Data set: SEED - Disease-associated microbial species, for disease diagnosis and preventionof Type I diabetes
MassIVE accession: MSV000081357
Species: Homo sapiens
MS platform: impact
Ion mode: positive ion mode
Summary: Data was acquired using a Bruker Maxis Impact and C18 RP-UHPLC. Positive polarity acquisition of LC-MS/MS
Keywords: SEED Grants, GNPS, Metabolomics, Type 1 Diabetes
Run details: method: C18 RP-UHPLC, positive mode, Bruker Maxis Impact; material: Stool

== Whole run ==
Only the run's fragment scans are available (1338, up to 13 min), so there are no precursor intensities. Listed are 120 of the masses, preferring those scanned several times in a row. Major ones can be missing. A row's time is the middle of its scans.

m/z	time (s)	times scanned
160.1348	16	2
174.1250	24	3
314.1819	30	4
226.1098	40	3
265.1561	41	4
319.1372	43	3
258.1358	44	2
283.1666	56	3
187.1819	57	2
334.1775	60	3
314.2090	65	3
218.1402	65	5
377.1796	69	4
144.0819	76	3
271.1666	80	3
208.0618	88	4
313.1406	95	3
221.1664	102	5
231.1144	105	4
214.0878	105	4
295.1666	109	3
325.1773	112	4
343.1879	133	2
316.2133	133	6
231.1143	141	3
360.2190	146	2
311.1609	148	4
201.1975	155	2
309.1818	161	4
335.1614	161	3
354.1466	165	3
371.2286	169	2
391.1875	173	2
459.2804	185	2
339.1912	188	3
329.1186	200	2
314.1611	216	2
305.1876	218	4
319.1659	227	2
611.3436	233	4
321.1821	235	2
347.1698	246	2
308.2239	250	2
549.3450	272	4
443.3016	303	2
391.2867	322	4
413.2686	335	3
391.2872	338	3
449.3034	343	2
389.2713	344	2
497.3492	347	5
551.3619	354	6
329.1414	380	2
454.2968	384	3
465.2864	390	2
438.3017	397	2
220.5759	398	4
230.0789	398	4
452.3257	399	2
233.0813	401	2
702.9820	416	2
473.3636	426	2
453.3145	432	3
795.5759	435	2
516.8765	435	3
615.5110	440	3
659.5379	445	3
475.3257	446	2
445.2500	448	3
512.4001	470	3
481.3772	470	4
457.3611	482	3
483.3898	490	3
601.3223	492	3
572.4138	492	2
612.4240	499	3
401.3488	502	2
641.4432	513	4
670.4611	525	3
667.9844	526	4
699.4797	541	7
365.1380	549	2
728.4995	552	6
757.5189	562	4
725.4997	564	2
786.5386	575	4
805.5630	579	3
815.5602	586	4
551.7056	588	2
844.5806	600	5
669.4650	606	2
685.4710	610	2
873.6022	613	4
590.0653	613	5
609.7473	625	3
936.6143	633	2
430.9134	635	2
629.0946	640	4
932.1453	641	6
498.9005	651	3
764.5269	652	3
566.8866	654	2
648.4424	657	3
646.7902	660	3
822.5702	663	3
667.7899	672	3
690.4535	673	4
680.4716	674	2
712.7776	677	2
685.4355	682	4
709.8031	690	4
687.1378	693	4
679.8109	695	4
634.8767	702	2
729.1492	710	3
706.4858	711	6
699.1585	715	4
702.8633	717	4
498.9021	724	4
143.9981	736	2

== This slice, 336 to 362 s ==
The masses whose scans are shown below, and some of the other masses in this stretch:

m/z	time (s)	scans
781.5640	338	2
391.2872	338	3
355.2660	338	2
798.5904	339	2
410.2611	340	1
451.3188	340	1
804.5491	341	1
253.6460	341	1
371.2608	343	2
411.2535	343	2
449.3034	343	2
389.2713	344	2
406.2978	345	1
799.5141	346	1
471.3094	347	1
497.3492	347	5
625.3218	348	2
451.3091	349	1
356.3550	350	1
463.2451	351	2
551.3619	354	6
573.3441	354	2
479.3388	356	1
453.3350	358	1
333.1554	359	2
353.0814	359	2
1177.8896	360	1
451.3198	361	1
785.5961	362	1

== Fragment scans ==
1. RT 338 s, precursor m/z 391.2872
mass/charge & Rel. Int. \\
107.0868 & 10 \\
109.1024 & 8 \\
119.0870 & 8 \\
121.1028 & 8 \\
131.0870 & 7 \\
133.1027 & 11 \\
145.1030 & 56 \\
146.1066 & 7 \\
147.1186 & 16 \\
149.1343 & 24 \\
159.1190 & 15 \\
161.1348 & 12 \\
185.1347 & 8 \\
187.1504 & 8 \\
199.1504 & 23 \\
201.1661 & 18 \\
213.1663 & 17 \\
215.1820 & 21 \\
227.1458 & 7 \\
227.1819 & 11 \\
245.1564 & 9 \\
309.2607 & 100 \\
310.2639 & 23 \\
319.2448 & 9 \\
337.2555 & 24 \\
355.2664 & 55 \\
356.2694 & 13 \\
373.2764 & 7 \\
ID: 12-Ketolithocholic acid, C24H38O4, [M+H]+, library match (level 2). SMILES CC(CCC(=O)O)C1CCC2C3CCC4CC(O)CCC4(C)C3CC(=O)C12C. Compound class: Steroids and steroid derivatives.
Peaks: 373.2764 C24H37O3+; 355.2664 C24H35O2+; 337.2555 C24H33O+; 319.2448 C24H31+; 309.2607 C23H33+; 245.1564 C16H21O2+; 227.1819 C17H23+; 215.1820 C16H23+; 213.1663 C16H21+; 201.1661 C15H21+; 199.1504 C15H19+; 187.1504 C14H19+; 185.1347 C14H17+; 161.1348 C12H17+; 159.1190 C12H15+; 149.1343 C11H17+; 147.1186 C11H15+; 145.1030 C11H13+; 133.1027 C10H13+; 131.0870 C10H11+; 121.1028 C9H13+; 119.0870 C9H11+; 109.1024 C8H13+; 107.0868 C8H11+

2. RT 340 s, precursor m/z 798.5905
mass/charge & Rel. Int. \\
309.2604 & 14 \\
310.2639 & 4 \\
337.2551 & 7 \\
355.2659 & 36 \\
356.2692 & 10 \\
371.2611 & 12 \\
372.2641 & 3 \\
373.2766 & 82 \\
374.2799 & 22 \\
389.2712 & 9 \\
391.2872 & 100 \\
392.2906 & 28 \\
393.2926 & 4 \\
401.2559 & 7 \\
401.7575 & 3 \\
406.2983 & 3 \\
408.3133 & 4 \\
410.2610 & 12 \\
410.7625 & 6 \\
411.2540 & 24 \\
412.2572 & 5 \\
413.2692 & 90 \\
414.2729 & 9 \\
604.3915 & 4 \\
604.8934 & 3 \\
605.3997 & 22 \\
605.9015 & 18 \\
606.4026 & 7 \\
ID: Elutes with scan 1, and the two masses fit one molecule, C24H38O4, as [M+H]+ there and [2M+NH4]+ here. So this ion is probably C48H80NO8+.
Peaks: 605.3997 C34H55NO8+•; 413.2692 C26H37O4+; 411.2540 C26H35O4+; 410.2610 C30H34O+•; 401.2559 C21H37O7+; 391.2872 C24H39O4+; 389.2712 C24H37O4+; 373.2766 C24H37O3+; 371.2611 C24H35O3+; 355.2659 C24H35O2+; 337.2551 C24H33O+; 309.2604 C23H33+

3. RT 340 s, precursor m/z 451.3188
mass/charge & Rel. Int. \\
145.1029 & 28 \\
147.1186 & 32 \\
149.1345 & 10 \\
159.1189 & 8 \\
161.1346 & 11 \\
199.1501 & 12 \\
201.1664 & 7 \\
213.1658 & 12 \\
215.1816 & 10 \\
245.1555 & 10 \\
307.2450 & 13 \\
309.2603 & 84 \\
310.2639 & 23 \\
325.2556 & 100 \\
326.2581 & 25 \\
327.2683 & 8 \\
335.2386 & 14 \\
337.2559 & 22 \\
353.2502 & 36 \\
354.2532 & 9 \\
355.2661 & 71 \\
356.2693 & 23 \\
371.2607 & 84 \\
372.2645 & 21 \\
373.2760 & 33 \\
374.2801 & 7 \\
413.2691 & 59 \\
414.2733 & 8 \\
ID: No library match. Ranked ion formulas (unconfirmed): C25H43N2O5+ 0.28. Small ions: 161.1346 C12H17+, 159.1189 C12H15+, 149.1345 C11H17+, 147.1186 C11H15+, 145.1029 C11H13+.

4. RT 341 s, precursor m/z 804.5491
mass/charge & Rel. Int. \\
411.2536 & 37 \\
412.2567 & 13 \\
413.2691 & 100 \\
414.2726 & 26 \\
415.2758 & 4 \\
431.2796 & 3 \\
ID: Best ion formula, uncertain: C48H76NaO8+. The selected precursor is its M+1 isotope peak. (p = 0.57)

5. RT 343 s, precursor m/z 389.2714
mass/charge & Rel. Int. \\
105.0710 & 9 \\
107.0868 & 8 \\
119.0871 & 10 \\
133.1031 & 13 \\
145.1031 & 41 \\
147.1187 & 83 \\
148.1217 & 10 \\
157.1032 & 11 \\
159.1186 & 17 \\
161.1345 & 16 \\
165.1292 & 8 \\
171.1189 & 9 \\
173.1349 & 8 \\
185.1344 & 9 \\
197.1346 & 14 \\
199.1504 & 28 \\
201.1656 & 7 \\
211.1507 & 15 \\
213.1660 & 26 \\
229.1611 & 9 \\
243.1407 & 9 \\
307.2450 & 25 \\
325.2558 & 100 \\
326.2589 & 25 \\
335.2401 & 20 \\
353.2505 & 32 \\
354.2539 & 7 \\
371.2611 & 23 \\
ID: Ion formula C24H37O4+; adduct and structure open. (p = 1.00). Likely class: Steroids and steroid derivatives.
Peaks: 371.2611 C24H35O3+; 353.2505 C24H33O2+; 335.2401 C24H31O+; 325.2558 C23H33O+; 307.2450 C23H31+; 243.1407 C16H19O2+; 229.1611 C16H21O+; 213.1660 C16H21+; 211.1507 C16H19+; 201.1656 C15H21+; 199.1504 C15H19+; 197.1346 C15H17+; 185.1344 C14H17+; 173.1349 C13H17+; 171.1189 C13H15+; 165.1292 C11H17O+; 161.1345 C12H17+; 159.1186 C12H15+; 157.1032 C12H13+; 147.1187 C11H15+; 145.1031 C11H13+; 133.1031 C10H13+; 119.0871 C9H11+; 107.0868 C8H11+; 105.0710 C8H9+

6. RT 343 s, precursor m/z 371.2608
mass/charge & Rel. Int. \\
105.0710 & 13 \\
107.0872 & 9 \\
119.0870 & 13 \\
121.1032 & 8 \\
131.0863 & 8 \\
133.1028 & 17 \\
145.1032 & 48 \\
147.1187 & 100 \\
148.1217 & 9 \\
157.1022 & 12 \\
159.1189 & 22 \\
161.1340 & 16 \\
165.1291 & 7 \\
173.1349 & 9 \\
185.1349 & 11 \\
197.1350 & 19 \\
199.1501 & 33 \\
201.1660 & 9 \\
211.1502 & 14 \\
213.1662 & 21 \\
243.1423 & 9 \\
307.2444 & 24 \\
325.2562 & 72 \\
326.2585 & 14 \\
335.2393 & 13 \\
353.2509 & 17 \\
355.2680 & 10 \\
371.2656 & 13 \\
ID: Ion formula C24H35O3+; adduct and structure open. (p = 1.00). Likely class: Steroids and steroid derivatives.
Peaks: 353.2509 C24H33O2+; 335.2393 C24H31O+; 325.2562 C23H33O+; 307.2444 C23H31+; 213.1662 C16H21+; 211.1502 C16H19+; 201.1660 C15H21+; 199.1501 C15H19+; 197.1350 C15H17+; 185.1349 C14H17+; 173.1349 C13H17+; 165.1291 C11H17O+; 161.1340 C12H17+; 159.1189 C12H15+; 157.1022 C12H13+; 147.1187 C11H15+; 145.1032 C11H13+; 133.1028 C10H13+; 131.0863 C10H11+; 121.1032 C9H13+; 119.0870 C9H11+; 107.0872 C8H11+; 105.0710 C8H9+

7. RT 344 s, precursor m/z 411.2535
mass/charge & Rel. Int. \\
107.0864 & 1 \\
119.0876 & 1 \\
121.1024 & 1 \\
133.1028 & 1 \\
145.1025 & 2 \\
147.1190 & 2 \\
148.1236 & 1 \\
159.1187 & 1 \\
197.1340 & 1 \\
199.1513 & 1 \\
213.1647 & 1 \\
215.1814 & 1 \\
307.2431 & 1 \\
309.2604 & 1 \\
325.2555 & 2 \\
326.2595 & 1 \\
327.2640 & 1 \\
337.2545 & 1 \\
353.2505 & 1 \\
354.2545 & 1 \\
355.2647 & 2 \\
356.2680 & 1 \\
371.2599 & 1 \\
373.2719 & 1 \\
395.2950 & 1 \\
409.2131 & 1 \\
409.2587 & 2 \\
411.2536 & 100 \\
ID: [M+Na]+ of C24H36O4; a weak lead is 3,12-Diketocholanic acid, CC(CCC(=O)O)C1CCC2C3CCC4CC(=O)CCC4(C)C3CC(=O)C12C or something close to it. (p = 0.51). Likely class: Steroids and steroid derivatives.
Peaks: 411.2536 precursor; 354.2545 C22H35NaO2+•; 326.2595 C21H35NaO+•; 325.2555 C23H33O+; 309.2604 C23H33+; 215.1814 C16H23+; 199.1513 C15H19+; 197.1340 C15H17+; 159.1187 C12H15+; 147.1190 C11H15+; 145.1025 C11H13+; 133.1028 C10H13+; 121.1024 C9H13+; 119.0876 C9H11+; 107.0864 C8H11+
Ranked candidates for C24H36O4 [M+Na]+: 3,12-Diketocholanic acid, CC(CCC(=O)O)C1CCC2C3CCC4CC(=O)CCC4(C)C3CC(=O)C12C: 0.41; 3,7-Diketocholanic acid, CC(CCC(=O)O)C1CCC2C3C(=O)CC4CC(=O)CCC4(C)C3CCC12C: 0.05; not listed: 0.54

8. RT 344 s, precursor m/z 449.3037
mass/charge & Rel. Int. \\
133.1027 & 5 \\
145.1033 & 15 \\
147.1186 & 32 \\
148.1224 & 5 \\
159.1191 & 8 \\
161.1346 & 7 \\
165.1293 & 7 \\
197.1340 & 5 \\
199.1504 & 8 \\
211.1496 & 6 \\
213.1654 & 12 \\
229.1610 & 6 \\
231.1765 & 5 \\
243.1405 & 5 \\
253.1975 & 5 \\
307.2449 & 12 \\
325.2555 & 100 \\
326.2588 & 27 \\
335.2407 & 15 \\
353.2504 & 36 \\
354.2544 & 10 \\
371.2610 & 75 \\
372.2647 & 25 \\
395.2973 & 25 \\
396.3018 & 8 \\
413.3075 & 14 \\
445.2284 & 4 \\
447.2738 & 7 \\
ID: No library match. Ranked ion formulas (unconfirmed): C25H41N2O5+ 0.23. Small ions: 165.1293 C11H17O+, 161.1346 C12H17+, 159.1191 C12H15+, 147.1186 C11H15+, 145.1033 C11H13+, 133.1027 C10H13+.

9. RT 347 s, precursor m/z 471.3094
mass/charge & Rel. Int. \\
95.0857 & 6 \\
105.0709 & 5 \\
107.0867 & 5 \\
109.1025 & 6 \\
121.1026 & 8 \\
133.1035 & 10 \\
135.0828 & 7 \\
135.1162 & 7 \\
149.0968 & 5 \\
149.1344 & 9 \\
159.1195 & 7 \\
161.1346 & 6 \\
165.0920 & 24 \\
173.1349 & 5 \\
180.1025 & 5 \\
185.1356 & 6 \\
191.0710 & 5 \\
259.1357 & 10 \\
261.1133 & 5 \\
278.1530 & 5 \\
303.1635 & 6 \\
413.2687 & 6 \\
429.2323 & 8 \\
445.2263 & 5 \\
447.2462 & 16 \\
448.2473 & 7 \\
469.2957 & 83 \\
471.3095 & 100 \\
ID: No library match. No formula scored well. Small ions: 173.1349 C13H17+, 161.1346 C12H17+, 149.1344 C11H17+, 121.1026 C9H13+, 109.1025 C8H13+, 107.0867 C8H11+, 105.0709 C8H9+.

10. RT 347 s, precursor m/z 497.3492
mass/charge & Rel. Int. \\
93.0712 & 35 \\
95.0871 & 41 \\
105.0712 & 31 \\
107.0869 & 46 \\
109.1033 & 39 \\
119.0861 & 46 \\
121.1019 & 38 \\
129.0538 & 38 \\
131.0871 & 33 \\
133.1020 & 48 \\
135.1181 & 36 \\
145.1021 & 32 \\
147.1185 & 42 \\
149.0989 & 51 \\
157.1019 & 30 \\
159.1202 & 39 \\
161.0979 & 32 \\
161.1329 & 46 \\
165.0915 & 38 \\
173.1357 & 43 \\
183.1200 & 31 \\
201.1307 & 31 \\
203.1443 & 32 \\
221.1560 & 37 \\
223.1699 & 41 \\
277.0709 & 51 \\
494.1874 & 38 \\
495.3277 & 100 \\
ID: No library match. No formula scored well. Small ions: 157.1019 C12H13+, 147.1185 C11H15+, 145.1021 C11H13+, 135.1181 C10H15+, 133.1020 C10H13+, 131.0871 C10H11+, 121.1019 C9H13+, 119.0861 C9H11+, 107.0869 C8H11+, 105.0712 C8H9+, 95.0871 C7H11+, 93.0712 C7H9+.

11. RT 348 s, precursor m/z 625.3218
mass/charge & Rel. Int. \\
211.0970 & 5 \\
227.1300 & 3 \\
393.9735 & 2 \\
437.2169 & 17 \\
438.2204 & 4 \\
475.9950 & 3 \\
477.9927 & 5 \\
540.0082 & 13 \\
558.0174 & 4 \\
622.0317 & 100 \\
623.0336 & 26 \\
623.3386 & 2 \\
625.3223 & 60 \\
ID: Best ion formula, uncertain: C30H50NaO12+. A better scan would help confirm this. Much of the strong signal is not assigned to this ion.

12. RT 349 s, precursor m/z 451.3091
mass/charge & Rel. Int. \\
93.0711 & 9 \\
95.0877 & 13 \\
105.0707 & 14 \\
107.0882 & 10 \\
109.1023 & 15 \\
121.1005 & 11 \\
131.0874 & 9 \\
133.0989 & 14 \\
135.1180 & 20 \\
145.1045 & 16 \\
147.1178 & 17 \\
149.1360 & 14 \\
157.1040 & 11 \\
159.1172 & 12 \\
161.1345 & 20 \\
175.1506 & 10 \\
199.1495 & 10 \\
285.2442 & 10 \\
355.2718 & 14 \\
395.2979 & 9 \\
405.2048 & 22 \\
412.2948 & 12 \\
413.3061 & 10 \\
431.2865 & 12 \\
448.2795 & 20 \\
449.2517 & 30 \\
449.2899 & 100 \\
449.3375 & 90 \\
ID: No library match. No formula scored well. Small ions: 161.1345 C12H17+, 147.1178 C11H15+, 135.1180 C10H15+, 131.0874 C10H11+, 109.1023 C8H13+, 105.0707 C8H9+, 93.0711 C7H9+.

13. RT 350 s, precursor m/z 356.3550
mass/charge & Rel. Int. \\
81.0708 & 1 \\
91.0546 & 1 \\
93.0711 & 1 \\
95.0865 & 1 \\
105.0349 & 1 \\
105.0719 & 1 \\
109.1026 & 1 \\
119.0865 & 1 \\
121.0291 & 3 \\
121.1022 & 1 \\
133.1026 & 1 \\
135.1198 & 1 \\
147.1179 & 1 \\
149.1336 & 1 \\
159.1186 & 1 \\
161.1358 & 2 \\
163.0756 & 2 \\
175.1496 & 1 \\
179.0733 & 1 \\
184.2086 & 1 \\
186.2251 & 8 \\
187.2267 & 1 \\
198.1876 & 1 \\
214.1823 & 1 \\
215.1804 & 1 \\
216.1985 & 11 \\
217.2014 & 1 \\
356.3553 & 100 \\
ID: Best ion formula, uncertain: C22H46NO2+.

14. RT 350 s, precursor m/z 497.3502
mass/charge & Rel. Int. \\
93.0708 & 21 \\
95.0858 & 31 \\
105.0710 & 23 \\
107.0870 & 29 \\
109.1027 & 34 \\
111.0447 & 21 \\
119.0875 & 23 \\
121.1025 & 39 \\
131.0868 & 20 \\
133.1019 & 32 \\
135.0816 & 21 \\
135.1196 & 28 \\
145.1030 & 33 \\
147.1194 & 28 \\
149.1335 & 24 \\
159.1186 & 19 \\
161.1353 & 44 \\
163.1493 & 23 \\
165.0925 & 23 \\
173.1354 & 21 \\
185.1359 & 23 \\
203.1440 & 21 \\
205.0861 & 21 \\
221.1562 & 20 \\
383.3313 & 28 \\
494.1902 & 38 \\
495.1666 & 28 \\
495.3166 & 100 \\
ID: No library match. No formula scored well. Small ions: 163.1493 C12H19+, 159.1186 C12H15+, 149.1335 C11H17+, 145.1030 C11H13+, 133.1019 C10H13+, 131.0868 C10H11+, 121.1025 C9H13+, 119.0875 C9H11+, 109.1027 C8H13+, 107.0870 C8H11+, 105.0710 C8H9+, 95.0858 C7H11+, 93.0708 C7H9+.

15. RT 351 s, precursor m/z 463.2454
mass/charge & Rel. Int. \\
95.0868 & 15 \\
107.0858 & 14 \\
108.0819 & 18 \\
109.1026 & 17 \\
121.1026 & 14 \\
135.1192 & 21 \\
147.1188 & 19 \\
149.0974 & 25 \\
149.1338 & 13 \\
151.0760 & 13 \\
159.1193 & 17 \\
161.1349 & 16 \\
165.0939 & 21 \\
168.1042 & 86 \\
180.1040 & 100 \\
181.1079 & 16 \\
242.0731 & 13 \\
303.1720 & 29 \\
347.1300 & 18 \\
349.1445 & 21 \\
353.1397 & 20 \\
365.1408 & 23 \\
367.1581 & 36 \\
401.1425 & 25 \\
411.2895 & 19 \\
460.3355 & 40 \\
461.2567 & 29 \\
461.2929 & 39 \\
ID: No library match. No formula scored well. Small ions: 161.1349 C12H17+, 159.1193 C12H15+, 149.1338 C11H17+, 147.1188 C11H15+, 121.1026 C9H13+, 109.1026 C8H13+, 108.0819 C7H10N+, 95.0868 C7H11+.

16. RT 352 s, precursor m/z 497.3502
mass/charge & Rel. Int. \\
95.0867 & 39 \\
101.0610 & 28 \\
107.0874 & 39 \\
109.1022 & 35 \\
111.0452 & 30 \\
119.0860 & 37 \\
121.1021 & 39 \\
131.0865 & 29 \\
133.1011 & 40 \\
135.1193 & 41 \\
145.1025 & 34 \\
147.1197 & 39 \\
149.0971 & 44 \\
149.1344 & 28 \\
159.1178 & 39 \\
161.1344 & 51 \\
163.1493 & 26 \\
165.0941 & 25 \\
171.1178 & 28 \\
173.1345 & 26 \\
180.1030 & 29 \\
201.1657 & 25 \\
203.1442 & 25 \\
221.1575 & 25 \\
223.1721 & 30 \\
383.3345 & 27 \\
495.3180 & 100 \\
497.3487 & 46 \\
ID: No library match. No formula scored well. Small ions: 173.1345 C13H17+, 171.1178 C13H15+, 163.1493 C12H19+, 161.1344 C12H17+, 159.1178 C12H15+, 149.1344 C11H17+, 145.1025 C11H13+, 131.0865 C10H11+, 121.1021 C9H13+, 119.0860 C9H11+, 109.1022 C8H13+, 107.0874 C8H11+, 95.0867 C7H11+.

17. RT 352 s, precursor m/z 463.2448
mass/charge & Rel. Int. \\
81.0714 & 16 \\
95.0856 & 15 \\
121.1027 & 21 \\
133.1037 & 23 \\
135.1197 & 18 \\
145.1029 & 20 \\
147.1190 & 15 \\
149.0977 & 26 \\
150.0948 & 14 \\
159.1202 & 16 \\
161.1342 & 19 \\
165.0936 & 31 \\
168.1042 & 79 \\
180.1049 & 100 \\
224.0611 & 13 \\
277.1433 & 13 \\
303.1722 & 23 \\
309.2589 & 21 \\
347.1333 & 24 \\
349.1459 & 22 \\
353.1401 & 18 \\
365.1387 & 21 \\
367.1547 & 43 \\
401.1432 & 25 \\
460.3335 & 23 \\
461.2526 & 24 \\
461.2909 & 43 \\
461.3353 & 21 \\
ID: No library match. No formula scored well. Small ions: 161.1342 C12H17+, 147.1190 C11H15+, 145.1029 C11H13+, 121.1027 C9H13+, 81.0714 C6H9+.

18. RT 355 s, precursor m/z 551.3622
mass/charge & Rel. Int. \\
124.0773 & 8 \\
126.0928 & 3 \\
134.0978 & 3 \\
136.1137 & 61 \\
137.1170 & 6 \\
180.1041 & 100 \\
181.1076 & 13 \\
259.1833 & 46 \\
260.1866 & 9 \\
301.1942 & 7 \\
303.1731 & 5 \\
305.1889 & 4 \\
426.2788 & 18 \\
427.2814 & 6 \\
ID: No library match. No formula scored well. Small ions: 136.1137 C9H14N+, 124.0773 C7H10NO+.

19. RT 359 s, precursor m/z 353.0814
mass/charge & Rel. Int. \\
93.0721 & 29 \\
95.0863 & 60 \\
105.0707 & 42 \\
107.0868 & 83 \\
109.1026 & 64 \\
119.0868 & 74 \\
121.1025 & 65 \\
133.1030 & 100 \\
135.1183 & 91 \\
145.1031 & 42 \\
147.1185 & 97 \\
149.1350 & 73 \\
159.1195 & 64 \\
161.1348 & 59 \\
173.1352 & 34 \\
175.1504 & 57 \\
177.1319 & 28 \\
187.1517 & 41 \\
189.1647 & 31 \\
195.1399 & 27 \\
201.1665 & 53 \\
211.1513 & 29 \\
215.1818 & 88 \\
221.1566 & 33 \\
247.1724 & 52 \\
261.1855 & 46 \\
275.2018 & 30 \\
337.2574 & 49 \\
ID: Best ion formula, uncertain: C18H18KO5+. A better scan would help confirm this. Much of the strong signal is not assigned to this ion.

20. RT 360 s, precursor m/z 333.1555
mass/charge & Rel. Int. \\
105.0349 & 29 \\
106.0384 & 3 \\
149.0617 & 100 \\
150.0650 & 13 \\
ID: Tentatively Diethylene glycol dibenzoate, O=C(OCCOCCOC(=O)c1ccccc1)c1ccccc1 (C18H18O5, [M+NH4]+). The selected precursor is its M+1 isotope peak. (p = 0.68)

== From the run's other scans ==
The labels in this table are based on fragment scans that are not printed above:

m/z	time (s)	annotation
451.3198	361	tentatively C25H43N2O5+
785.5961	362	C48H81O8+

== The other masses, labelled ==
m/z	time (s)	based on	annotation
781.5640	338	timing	probably [2M+H]+ of the molecule that gives 391.2872 (putatively 12-Ketolithocholic acid)
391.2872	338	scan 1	putatively 12-Ketolithocholic acid, C24H38O4 [M+H]+
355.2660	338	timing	probably [M+H-2H2O]+ of the molecule that gives 391.2872 (putatively 12-Ketolithocholic acid)
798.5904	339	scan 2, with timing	probably [2M+NH4]+ of the molecule that gives 391.2872 (putatively 12-Ketolithocholic acid)
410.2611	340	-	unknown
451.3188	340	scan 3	unknown
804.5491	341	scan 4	perhaps an isotope peak of C48H76NaO8+
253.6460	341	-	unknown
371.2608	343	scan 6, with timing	probably [M+H-H2O]+ of the molecule that gives 411.2535 (tentatively 3,12-Diketocholanic acid or an isomer)
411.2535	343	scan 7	tentatively 3,12-Diketocholanic acid or an isomer, C24H36O4 [M+Na]+
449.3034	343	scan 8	unknown
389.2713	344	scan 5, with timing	probably [M+H]+ of the molecule that gives 411.2535 (tentatively 3,12-Diketocholanic acid or an isomer)
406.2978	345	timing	probably [M+NH4]+ of the molecule that gives 411.2535 (tentatively 3,12-Diketocholanic acid or an isomer)
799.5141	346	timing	probably [2M+Na]+ of the molecule that gives 411.2535 (tentatively 3,12-Diketocholanic acid or an isomer)
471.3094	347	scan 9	unknown
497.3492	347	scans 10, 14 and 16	unknown
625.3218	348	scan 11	tentatively C30H50NaO12+ (the spectrum may be mixed)
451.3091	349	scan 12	unknown
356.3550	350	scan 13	tentatively C22H46NO2+
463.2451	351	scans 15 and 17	unknown
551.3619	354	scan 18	unknown
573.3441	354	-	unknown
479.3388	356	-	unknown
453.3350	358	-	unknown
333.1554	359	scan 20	perhaps an isotope peak of C18H22NO5+
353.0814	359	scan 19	tentatively C18H18KO5+ (the spectrum may be mixed)
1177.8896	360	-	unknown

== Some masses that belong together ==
- At 338 s, 4 masses probably come from one molecule, putatively 12-Ketolithocholic acid (C24H38O4): 391.2872 [M+H]+, 355.2660 [M+H-2H2O]+, 781.5640 [2M+H]+ and 798.5904 [2M+NH4]+.
- At 343 s, 5 masses probably come from one molecule, tentatively 3,12-Diketocholanic acid or an isomer (C24H36O4): 411.2535 [M+Na]+, 389.2713 [M+H]+, 406.2978 [M+NH4]+, 371.2608 [M+H-H2O]+ and 799.5141 [2M+Na]+.